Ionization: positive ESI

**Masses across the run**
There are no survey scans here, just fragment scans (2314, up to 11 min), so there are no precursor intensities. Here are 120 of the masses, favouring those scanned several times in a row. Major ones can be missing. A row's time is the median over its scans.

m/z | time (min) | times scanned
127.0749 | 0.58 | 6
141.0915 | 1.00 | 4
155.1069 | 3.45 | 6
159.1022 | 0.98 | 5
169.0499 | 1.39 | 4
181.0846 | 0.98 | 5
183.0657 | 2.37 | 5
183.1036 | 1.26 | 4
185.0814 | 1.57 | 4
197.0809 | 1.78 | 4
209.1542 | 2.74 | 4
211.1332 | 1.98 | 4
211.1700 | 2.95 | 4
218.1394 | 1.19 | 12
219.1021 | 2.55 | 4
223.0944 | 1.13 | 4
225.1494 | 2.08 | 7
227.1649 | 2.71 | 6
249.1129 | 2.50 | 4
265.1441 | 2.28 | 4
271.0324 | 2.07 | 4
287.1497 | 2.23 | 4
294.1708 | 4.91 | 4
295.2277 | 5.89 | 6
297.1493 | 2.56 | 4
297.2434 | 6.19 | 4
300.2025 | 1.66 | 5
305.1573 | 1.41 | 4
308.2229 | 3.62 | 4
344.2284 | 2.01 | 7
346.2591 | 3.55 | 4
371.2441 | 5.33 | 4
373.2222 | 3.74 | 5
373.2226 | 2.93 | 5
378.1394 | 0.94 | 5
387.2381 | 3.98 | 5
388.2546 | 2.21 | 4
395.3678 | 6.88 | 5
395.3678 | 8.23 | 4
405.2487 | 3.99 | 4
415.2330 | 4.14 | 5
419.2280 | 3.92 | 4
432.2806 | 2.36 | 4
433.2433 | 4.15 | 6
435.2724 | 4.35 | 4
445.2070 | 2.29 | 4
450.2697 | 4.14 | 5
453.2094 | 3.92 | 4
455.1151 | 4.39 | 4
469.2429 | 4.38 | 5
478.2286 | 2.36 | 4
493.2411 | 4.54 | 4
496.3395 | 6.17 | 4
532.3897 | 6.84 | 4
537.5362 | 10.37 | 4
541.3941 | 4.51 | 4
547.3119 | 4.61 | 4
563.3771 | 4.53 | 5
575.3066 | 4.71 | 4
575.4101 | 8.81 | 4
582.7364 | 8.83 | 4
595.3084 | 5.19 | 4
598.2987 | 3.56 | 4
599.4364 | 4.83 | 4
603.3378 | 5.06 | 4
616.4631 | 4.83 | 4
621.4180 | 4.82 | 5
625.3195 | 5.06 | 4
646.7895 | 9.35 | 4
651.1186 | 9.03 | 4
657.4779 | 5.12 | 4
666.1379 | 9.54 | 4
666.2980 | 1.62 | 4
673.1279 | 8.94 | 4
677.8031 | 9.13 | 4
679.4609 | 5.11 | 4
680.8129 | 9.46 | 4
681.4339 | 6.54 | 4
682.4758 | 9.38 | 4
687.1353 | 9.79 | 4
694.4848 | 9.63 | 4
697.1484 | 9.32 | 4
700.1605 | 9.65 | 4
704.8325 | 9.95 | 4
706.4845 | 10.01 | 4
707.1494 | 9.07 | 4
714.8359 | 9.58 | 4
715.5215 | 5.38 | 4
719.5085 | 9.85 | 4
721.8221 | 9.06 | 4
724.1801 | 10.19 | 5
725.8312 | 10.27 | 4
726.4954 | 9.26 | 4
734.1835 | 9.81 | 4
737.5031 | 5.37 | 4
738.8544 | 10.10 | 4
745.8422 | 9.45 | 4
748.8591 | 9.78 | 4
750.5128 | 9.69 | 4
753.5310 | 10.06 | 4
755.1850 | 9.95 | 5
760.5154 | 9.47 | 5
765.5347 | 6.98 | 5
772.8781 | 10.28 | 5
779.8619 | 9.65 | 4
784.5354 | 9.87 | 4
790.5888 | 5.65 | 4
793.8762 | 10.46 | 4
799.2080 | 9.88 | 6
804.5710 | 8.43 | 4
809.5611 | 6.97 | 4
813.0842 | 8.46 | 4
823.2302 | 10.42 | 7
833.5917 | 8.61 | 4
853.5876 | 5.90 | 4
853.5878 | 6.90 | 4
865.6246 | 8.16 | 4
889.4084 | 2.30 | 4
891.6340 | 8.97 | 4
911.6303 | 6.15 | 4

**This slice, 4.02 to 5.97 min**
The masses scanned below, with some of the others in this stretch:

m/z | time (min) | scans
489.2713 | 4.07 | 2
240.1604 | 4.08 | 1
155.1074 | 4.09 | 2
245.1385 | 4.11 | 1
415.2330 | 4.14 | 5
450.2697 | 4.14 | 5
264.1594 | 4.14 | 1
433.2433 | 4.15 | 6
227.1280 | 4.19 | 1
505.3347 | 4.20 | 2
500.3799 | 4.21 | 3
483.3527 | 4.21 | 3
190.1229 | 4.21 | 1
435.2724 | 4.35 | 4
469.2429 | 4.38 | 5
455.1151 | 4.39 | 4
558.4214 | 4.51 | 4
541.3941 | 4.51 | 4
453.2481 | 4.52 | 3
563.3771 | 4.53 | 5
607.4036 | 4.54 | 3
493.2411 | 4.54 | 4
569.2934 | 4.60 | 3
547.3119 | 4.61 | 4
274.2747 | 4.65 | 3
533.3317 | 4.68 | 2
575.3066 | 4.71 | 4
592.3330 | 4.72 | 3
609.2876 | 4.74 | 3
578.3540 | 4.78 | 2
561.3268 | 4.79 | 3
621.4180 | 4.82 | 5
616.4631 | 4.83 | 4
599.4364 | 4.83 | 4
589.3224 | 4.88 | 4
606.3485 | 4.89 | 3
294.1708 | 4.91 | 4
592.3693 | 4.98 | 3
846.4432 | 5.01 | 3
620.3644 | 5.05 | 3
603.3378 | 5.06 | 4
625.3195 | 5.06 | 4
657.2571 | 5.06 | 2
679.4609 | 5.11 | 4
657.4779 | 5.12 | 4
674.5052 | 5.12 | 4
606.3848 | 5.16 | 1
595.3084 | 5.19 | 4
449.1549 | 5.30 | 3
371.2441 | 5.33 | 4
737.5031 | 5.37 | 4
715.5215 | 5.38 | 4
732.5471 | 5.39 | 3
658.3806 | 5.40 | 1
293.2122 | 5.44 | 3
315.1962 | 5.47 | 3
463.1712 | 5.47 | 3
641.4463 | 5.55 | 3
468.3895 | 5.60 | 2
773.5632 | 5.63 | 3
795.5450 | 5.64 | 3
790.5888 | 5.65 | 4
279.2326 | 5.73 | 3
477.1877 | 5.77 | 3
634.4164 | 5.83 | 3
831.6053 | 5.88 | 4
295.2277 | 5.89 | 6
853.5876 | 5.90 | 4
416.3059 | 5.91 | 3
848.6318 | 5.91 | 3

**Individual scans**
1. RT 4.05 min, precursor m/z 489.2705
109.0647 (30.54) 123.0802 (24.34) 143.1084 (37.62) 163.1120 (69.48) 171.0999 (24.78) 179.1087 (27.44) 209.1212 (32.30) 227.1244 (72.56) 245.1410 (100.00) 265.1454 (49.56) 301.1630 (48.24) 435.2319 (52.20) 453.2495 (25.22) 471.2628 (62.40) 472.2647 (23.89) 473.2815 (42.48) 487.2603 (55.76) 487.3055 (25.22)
Possibly a dimer of the ion at 245.1410. Losses from the precursor: 2 H2O to 453.2495. Fragments with one fitting formula: 163.1120 C11H15O+, 109.0647 C7H9O+.

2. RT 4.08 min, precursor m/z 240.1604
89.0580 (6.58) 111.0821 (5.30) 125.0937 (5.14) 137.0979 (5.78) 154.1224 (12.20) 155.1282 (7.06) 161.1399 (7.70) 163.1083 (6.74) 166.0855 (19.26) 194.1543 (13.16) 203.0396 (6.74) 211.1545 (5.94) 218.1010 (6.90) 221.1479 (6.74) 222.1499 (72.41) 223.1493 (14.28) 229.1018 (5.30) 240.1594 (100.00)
Best ion formula, uncertain: C13H22NO3+.

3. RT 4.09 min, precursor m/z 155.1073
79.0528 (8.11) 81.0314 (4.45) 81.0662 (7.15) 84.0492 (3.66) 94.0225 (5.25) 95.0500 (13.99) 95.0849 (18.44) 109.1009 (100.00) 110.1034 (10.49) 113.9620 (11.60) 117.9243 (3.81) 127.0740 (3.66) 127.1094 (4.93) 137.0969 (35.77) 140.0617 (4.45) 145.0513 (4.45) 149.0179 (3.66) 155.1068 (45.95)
Likely formula C9H14O2 ([M+H]+, ion C9H15O2+). This scan alone may not settle the call.
Peaks: 95.0500: C6H7O+ | 95.0849: C7H11+ | 109.1009: C8H13+ | 137.0969: C9H13O+ | 155.1068: precursor

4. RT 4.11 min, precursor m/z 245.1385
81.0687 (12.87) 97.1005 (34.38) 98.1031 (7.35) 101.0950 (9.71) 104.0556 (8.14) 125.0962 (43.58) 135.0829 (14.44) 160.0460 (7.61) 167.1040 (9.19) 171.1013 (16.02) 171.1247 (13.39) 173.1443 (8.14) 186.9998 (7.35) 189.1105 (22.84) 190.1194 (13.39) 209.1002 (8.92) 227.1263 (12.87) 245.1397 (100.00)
Best ion formula, uncertain: C12H21O5+. May be an in-source fragment.

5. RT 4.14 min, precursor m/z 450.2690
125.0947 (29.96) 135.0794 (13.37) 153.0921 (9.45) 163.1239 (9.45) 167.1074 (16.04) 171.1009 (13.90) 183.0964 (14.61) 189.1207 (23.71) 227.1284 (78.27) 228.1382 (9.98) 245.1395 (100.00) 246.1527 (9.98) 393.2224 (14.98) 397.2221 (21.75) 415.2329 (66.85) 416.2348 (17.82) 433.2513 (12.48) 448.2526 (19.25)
Best ion formula, uncertain: C21H40NO9+.

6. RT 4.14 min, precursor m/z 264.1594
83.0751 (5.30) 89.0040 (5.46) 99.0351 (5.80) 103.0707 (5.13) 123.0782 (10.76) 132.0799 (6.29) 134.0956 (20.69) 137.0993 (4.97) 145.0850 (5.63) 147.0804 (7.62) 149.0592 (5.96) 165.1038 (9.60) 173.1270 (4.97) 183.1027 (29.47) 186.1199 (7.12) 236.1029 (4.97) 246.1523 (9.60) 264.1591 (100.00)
Likely formula C15H21NO3 ([M+H]+, ion C15H22NO3+).

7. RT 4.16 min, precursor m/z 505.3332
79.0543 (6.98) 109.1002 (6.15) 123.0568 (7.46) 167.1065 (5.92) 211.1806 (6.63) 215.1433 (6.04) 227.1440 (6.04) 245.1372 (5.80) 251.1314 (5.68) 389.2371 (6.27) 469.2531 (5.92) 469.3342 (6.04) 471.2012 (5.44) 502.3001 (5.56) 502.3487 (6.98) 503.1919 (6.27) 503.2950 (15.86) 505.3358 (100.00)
Best ion formula, uncertain: C24H50NaO9+. This ion alone may not settle the call.

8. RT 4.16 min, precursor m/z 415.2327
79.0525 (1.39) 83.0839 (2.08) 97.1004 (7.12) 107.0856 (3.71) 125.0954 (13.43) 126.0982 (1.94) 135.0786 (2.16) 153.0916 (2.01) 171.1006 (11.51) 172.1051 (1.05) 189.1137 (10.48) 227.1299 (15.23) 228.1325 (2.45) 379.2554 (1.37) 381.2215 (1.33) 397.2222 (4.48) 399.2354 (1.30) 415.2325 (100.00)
Best ion formula, uncertain: C21H35O8+. This ion alone may not settle the call.
Peaks: 97.1004: C7H13+ | 107.0856: C8H11+ | 125.0954: C8H13O+ | 153.0916: C9H13O2+ | 171.1006: C9H15O3+ | 397.2222: C21H33O7+ | 415.2325: precursor

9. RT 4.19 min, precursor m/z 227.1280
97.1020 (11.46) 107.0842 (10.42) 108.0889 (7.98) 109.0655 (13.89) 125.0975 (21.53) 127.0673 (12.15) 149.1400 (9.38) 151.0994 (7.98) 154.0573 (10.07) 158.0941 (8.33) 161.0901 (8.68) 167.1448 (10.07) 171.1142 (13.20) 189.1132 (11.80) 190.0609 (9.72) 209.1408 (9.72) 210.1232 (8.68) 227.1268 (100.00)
Best ion formula, uncertain: C12H19O4+. This scan alone may not settle the call.

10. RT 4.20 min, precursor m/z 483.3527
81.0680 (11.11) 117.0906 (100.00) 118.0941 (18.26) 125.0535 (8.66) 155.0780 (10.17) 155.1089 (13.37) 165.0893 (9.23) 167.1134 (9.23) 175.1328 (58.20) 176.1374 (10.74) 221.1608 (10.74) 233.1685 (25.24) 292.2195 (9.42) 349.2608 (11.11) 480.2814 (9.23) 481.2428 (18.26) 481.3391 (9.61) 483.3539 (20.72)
Tentatively PPG (8), CC(O)COC(C)COC(C)COC(C)COC(C)COC(C)COC(C)COC(C)CO (C24H50O9, [M+H]+). Class: Organooxygen compounds.
Candidates for C24H50O9 [M+H]+, with the chance of each: PPG (8), CC(O)COC(C)COC(C)COC(C)COC(C)COC(C)COC(C)COC(C)CO 60% | CC(O)COC(C)COC(C)COC(C)COCC(C)OCC(C)OCC(C)OCC(C)O 8% | something else 32%
Peaks: 117.0906: C6H13O2+ | 175.1328: C9H19O3+ | 483.3539: precursor

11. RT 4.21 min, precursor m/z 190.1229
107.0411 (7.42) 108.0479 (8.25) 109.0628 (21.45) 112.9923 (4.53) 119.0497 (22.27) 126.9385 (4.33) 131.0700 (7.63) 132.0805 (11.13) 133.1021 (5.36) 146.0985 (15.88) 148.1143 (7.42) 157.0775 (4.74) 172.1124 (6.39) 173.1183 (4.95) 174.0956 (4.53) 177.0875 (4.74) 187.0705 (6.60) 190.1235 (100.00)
Likely formula C12H15NO ([M+H]+, ion C12H16NO+).

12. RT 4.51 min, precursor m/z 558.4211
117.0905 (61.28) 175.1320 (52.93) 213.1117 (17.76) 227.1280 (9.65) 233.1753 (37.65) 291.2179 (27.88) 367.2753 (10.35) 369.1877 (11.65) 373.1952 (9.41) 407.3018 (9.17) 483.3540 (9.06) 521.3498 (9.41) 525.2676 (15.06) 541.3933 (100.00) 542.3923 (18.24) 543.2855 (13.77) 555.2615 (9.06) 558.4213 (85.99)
Ion formula C27H60NO10+; adduct and structure open.
Peaks: 117.0905: C6H13O2+ | 175.1320: C9H19O3+ | 213.1117: C11H17O4+ | 227.1280: C12H19O4+ | 233.1753: C12H25O4+ | 291.2179: C18H29NO2+• | 483.3540: C24H51O9+ | 541.3933: C27H57O10+ | 558.4213: precursor

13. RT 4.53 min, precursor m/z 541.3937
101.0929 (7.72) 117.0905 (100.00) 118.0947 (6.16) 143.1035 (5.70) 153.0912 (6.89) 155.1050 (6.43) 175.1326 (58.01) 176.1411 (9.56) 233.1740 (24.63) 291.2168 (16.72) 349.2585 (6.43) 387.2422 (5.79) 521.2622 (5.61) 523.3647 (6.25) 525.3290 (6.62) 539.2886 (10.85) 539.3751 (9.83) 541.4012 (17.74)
Likely PPG (9), CC(O)COC(C)COC(C)COC(C)COC(C)COC(C)COC(C)COC(C)COC(C)CO (C27H56O10, [M+H]+).
Candidates for C27H56O10 [M+H]+, with the chance of each: PPG (9), CC(O)COC(C)COC(C)COC(C)COC(C)COC(C)COC(C)COC(C)COC(C)CO 83% | something else 17%
Peaks: 117.0905: C6H13O2+ | 153.0912: C9H13O2+ | 175.1326: C9H19O3+ | 233.1740: C12H25O4+ | 291.2168: C15H31O5+ | 349.2585: C18H37O6+

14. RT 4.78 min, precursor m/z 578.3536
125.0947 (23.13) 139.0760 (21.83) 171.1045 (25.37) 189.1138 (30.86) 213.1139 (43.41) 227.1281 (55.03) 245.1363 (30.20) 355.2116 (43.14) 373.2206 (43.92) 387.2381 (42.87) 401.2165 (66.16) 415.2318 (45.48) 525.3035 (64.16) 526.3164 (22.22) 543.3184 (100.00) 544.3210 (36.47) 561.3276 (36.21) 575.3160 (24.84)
Ion formula C28H52NO11+; adduct and structure open.
Peaks: 139.0760: C8H11O2+ | 171.1045: C12H13N+• | 189.1138: C12H15NO+• | 213.1139: C14H15NO+• | 227.1281: C12H19O4+ | 355.2116: C19H31O6+ | 373.2206: C19H33O7+ | 387.2381: C20H35O7+ | 401.2165: C20H33O8+ | 415.2318: C21H35O8+ | 525.3035: C28H45O9+ | 543.3184: C28H47O10+ | 561.3276: C28H49O11+

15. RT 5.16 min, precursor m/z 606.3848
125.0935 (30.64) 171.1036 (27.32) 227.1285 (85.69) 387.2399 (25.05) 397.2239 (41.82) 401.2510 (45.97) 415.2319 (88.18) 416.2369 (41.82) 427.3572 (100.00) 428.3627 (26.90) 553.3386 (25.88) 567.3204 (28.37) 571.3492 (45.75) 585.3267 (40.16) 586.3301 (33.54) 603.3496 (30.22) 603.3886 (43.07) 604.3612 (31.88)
Losses from the precursor: H2O + NH3 to 571.3492.

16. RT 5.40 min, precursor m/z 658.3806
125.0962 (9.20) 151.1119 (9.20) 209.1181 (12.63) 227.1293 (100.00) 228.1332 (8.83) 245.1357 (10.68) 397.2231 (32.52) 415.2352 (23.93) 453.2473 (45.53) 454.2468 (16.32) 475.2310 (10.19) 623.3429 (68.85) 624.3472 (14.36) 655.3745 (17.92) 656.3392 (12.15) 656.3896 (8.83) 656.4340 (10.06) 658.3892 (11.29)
Ion formula C33H56NO12+; adduct and structure open.
Peaks: 125.0962: C8H13O+ | 151.1119: C10H15O+ | 227.1293: C15H17NO+• | 397.2231: C21H33O7+ | 453.2473: C24H37O8+ | 623.3429: C33H51O11+

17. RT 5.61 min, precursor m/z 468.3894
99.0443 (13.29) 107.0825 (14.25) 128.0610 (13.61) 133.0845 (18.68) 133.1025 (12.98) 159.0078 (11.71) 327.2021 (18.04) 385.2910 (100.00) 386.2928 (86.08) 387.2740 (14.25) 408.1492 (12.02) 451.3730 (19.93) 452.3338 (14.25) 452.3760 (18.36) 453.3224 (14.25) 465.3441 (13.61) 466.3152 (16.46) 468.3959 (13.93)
Fragments with one fitting formula: 99.0443 C5H7O2+.

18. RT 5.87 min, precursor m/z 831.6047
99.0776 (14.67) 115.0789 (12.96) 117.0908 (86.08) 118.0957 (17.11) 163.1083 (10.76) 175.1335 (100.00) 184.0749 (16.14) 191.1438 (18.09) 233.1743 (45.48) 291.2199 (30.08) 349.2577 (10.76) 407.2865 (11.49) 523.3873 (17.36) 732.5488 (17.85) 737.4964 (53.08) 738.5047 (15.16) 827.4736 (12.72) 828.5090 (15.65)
Best ion formula, uncertain: C42H87O15+.

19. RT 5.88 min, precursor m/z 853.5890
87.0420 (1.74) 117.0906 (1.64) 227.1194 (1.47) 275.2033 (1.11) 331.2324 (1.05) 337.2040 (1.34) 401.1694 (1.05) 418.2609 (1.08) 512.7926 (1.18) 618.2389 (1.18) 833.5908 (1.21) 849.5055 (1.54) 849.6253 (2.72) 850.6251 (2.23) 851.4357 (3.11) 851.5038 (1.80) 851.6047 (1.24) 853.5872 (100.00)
Best ion formula, uncertain: C42H86NaO15+. This ion alone may not settle the call.

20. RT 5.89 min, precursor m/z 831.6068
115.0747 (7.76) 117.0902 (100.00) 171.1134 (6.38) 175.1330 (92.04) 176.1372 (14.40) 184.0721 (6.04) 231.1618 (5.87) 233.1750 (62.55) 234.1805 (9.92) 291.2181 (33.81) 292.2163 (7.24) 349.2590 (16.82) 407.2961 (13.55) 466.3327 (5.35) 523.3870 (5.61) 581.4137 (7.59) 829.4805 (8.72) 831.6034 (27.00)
Likely CC(O)COC(C)COC(C)COC(C)COC(C)COC(C)COC(C)COC(C)COC(C)COC(C)COC(C)COC(C)COC(C)COC(C)CO (C42H86O15, [M+H]+). Class: Organooxygen compounds.
Candidates for C42H86O15 [M+H]+, with the chance of each: CC(O)COC(C)COC(C)COC(C)COC(C)COC(C)COC(C)COC(C)COC(C)COC(C)COC(C)COC(C)COC(C)COC(C)CO 73% | something else 27%
Peaks: 115.0747: C6H11O2+ | 117.0902: C6H13O2+ | 175.1330: C9H19O3+ | 233.1750: C12H25O4+ | 349.2590: C18H37O6+ | 407.2961: C28H39O2+ | 831.6034: precursor

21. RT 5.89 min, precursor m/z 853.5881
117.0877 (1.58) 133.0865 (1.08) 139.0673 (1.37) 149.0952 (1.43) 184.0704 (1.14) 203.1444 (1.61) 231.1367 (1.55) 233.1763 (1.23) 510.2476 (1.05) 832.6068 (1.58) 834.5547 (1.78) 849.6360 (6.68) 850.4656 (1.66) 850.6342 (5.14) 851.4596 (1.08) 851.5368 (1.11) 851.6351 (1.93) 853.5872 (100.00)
Comes out with scan 20, and the two masses fit one molecule, C42H86O15, as [M+H]+ there and [M+Na]+ here. So this ion is probably C42H86NaO15+.

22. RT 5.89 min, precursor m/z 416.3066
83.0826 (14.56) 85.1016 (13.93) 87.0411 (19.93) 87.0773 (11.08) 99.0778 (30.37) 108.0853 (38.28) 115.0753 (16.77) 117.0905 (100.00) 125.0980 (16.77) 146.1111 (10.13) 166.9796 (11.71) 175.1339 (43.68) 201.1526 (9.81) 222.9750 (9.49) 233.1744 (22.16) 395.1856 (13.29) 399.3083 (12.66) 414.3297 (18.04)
Fragments with one fitting formula: 115.0753 C6H11O2+, 85.1016 C6H13+.

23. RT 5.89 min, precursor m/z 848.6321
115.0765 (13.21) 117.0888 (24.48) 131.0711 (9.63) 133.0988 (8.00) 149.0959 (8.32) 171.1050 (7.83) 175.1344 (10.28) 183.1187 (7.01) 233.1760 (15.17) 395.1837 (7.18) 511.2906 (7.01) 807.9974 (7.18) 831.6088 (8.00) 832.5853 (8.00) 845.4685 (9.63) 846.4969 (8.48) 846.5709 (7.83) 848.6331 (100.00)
Elutes with scan 20, and together they fit one molecule, C42H86O15, as [M+H]+ there and [M+NH4]+ here. The ion is then C42H90NO15+.

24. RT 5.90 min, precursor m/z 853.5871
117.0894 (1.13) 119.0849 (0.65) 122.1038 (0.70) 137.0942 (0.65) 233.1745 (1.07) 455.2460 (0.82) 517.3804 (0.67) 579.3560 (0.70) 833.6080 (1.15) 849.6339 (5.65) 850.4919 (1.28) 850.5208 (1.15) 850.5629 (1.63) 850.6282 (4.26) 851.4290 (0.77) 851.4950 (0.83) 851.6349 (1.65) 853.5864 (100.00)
Comes out with scan 20, and the two masses fit one molecule, C42H86O15, as [M+H]+ there and [M+Na]+ here. The ion is then C42H86NaO15+.

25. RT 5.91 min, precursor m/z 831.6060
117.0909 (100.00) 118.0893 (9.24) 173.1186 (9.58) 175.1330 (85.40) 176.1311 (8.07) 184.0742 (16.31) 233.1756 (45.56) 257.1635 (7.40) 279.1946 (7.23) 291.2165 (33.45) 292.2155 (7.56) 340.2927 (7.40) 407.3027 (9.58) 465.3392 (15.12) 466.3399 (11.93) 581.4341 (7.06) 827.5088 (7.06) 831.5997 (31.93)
Tentatively CC(O)COC(C)COC(C)COC(C)COC(C)COC(C)COC(C)COC(C)COC(C)COC(C)COC(C)COC(C)COC(C)COC(C)CO (C42H86O15, [M+H]+). This scan alone may not settle the call.
Candidates for C42H86O15 [M+H]+, with the chance of each: CC(O)COC(C)COC(C)COC(C)COC(C)COC(C)COC(C)COC(C)COC(C)COC(C)COC(C)COC(C)COC(C)COC(C)CO 66% | something else 34%
Peaks: 117.0909: C6H13O2+ | 175.1330: C9H19O3+ | 233.1756: C12H25O4+ | 279.1946: C17H27O3+ | 291.2165: C15H31O5+ | 831.5997: precursor

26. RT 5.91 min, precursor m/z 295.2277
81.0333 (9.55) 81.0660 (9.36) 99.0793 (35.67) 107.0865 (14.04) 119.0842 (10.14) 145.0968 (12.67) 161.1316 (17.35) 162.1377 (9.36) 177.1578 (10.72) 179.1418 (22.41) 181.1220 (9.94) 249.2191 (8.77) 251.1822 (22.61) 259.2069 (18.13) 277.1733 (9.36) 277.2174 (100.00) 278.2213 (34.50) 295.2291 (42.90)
Ion formula C18H31O3+; adduct and structure open.

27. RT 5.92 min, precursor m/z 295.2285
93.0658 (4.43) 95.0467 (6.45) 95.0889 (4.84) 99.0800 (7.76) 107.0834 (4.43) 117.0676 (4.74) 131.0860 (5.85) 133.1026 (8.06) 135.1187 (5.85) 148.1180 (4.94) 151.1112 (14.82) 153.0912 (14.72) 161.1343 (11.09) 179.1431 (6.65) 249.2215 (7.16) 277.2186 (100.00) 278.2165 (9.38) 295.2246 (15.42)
Losses from the precursor: H2O to 277.2186. Fragments with one fitting formula: 153.0912 C9H13O2+.

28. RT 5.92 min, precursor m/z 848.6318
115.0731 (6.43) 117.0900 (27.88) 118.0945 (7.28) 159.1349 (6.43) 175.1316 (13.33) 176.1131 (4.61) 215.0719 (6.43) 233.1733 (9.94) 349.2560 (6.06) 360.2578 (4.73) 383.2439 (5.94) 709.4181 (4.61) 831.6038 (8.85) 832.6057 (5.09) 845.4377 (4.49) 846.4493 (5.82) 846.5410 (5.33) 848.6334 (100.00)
Appears at about the same time as scan 20, and the two masses fit one molecule, C42H86O15, as [M+H]+ there and [M+NH4]+ here. So this ion is probably C42H90NO15+.

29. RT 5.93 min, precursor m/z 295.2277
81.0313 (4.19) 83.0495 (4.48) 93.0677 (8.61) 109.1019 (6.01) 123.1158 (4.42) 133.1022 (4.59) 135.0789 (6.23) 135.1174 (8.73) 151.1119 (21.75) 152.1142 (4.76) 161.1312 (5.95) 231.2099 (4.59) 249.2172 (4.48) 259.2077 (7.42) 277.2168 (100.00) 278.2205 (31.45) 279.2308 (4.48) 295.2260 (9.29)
Ion formula C18H31O3+; adduct and structure open. This scan alone may not settle the call.
Peaks: 83.0495: C5H7O+ | 109.1019: C8H13+ | 135.1174: C10H15+ | 151.1119: C10H15O+ | 231.2099: C17H27+ | 277.2168: C18H29O2+ | 295.2260: precursor

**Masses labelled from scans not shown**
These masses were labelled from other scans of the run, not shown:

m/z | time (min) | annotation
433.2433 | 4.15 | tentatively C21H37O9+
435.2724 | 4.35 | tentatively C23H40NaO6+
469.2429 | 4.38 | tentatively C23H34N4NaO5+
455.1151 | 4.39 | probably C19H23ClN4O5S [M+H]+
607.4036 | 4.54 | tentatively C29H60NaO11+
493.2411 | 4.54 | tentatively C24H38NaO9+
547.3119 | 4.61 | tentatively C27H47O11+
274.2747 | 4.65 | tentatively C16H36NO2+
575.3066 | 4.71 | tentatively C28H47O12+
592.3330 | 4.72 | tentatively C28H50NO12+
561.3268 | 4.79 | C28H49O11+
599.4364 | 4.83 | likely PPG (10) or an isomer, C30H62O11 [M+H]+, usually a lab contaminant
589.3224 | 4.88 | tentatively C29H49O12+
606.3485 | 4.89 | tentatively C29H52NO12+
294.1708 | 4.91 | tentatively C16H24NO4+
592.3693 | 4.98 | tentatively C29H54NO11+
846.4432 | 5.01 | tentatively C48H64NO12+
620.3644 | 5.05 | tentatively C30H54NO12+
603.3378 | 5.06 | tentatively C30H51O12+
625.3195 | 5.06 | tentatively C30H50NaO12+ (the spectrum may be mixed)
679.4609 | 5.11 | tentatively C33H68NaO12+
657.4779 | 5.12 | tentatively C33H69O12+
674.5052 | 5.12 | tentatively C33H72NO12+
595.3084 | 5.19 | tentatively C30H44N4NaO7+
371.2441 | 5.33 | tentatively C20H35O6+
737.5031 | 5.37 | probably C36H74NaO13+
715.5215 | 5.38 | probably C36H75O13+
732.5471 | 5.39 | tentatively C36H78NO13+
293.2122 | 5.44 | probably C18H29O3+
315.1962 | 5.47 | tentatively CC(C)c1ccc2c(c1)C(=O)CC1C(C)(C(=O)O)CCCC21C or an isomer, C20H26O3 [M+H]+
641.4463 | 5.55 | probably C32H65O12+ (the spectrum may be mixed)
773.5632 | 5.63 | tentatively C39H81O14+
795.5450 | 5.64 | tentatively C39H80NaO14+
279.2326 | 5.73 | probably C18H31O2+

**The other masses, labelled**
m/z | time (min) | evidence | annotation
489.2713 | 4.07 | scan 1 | unknown
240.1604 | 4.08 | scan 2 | tentatively C13H22NO3+
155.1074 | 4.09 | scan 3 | probably C9H14O2 [M+H]+
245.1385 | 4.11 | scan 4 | tentatively C12H21O5+
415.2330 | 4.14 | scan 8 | tentatively C21H35O8+
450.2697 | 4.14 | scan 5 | tentatively C21H40NO9+
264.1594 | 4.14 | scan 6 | probably C15H21NO3 [M+H]+
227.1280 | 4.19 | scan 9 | tentatively C12H19O4+
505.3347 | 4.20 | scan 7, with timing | probably [M+Na]+ of the molecule that gives 483.3527 (tentatively PPG (8)), usually a lab contaminant
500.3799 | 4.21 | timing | probably [M+NH4]+ of the molecule that gives 483.3527 (tentatively PPG (8)), usually a lab contaminant
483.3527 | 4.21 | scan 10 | tentatively PPG (8), C24H50O9 [M+H]+, usually a lab contaminant
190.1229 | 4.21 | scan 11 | probably C12H15NO [M+H]+
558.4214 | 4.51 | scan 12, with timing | probably [M+NH4]+ of the molecule that gives 541.3941 (likely PPG (9)), usually a lab contaminant
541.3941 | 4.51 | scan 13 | likely PPG (9), C27H56O10 [M+H]+, usually a lab contaminant
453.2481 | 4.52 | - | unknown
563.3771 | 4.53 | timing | probably [M+Na]+ of the molecule that gives 541.3941 (likely PPG (9)), usually a lab contaminant
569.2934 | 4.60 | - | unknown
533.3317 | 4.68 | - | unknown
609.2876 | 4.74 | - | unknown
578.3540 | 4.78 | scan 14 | C28H52NO11+
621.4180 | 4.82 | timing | probably [M+Na]+ of the molecule that gives 599.4364 (likely PPG (10) or an isomer), usually a lab contaminant
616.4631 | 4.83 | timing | probably [M+NH4]+ of the molecule that gives 599.4364 (likely PPG (10) or an isomer), usually a lab contaminant
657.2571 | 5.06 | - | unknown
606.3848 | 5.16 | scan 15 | unknown
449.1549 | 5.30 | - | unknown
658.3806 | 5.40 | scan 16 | C33H56NO12+
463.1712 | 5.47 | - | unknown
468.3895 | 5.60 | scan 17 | unknown
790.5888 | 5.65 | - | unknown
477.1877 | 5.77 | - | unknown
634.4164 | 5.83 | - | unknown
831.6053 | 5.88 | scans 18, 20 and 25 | likely CC(O)COC(C)COC(C)COC(C)COC(C)COC(C)COC(C)COC(C)COC(C)COC(C)COC(C)COC(C)COC(C)COC(C)CO, C42H86O15 [M+H]+, usually a lab contaminant
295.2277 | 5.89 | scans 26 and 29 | probably C18H31O3+
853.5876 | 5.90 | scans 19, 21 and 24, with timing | probably [M+Na]+ of the molecule that gives 831.6053 (C42H86O15), usually a lab contaminant
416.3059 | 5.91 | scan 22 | unknown
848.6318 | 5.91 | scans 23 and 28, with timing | probably [M+NH4]+ of the molecule that gives 831.6053 (C42H86O15), usually a lab contaminant

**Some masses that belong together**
- At 4.21 min, 3 masses probably come from one molecule, tentatively PPG (8) (C24H50O9), usually a lab contaminant: 483.3527 [M+H]+, 505.3347 [M+Na]+ and 500.3799 [M+NH4]+.
- At 4.51 min, 3 masses probably come from one molecule, likely PPG (9) (C27H56O10), usually a lab contaminant: 541.3941 [M+H]+, 563.3771 [M+Na]+ and 558.4214 [M+NH4]+.
- At 4.83 min, 3 masses probably come from one molecule, likely PPG (10) or an isomer (C30H62O11), usually a lab contaminant: 599.4364 [M+H]+, 621.4180 [M+Na]+ and 616.4631 [M+NH4]+.
- At 5.88 min, 3 masses probably come from one molecule, likely CC(O)COC(C)COC(C)COC(C)COC(C)COC(C)COC(C)COC(C)COC(C)COC(C)COC(C)COC(C)COC(C)COC(C)CO (C42H86O15), usually a lab contaminant: 831.6053 [M+H]+, 853.5876 [M+Na]+ and 848.6318 [M+NH4]+.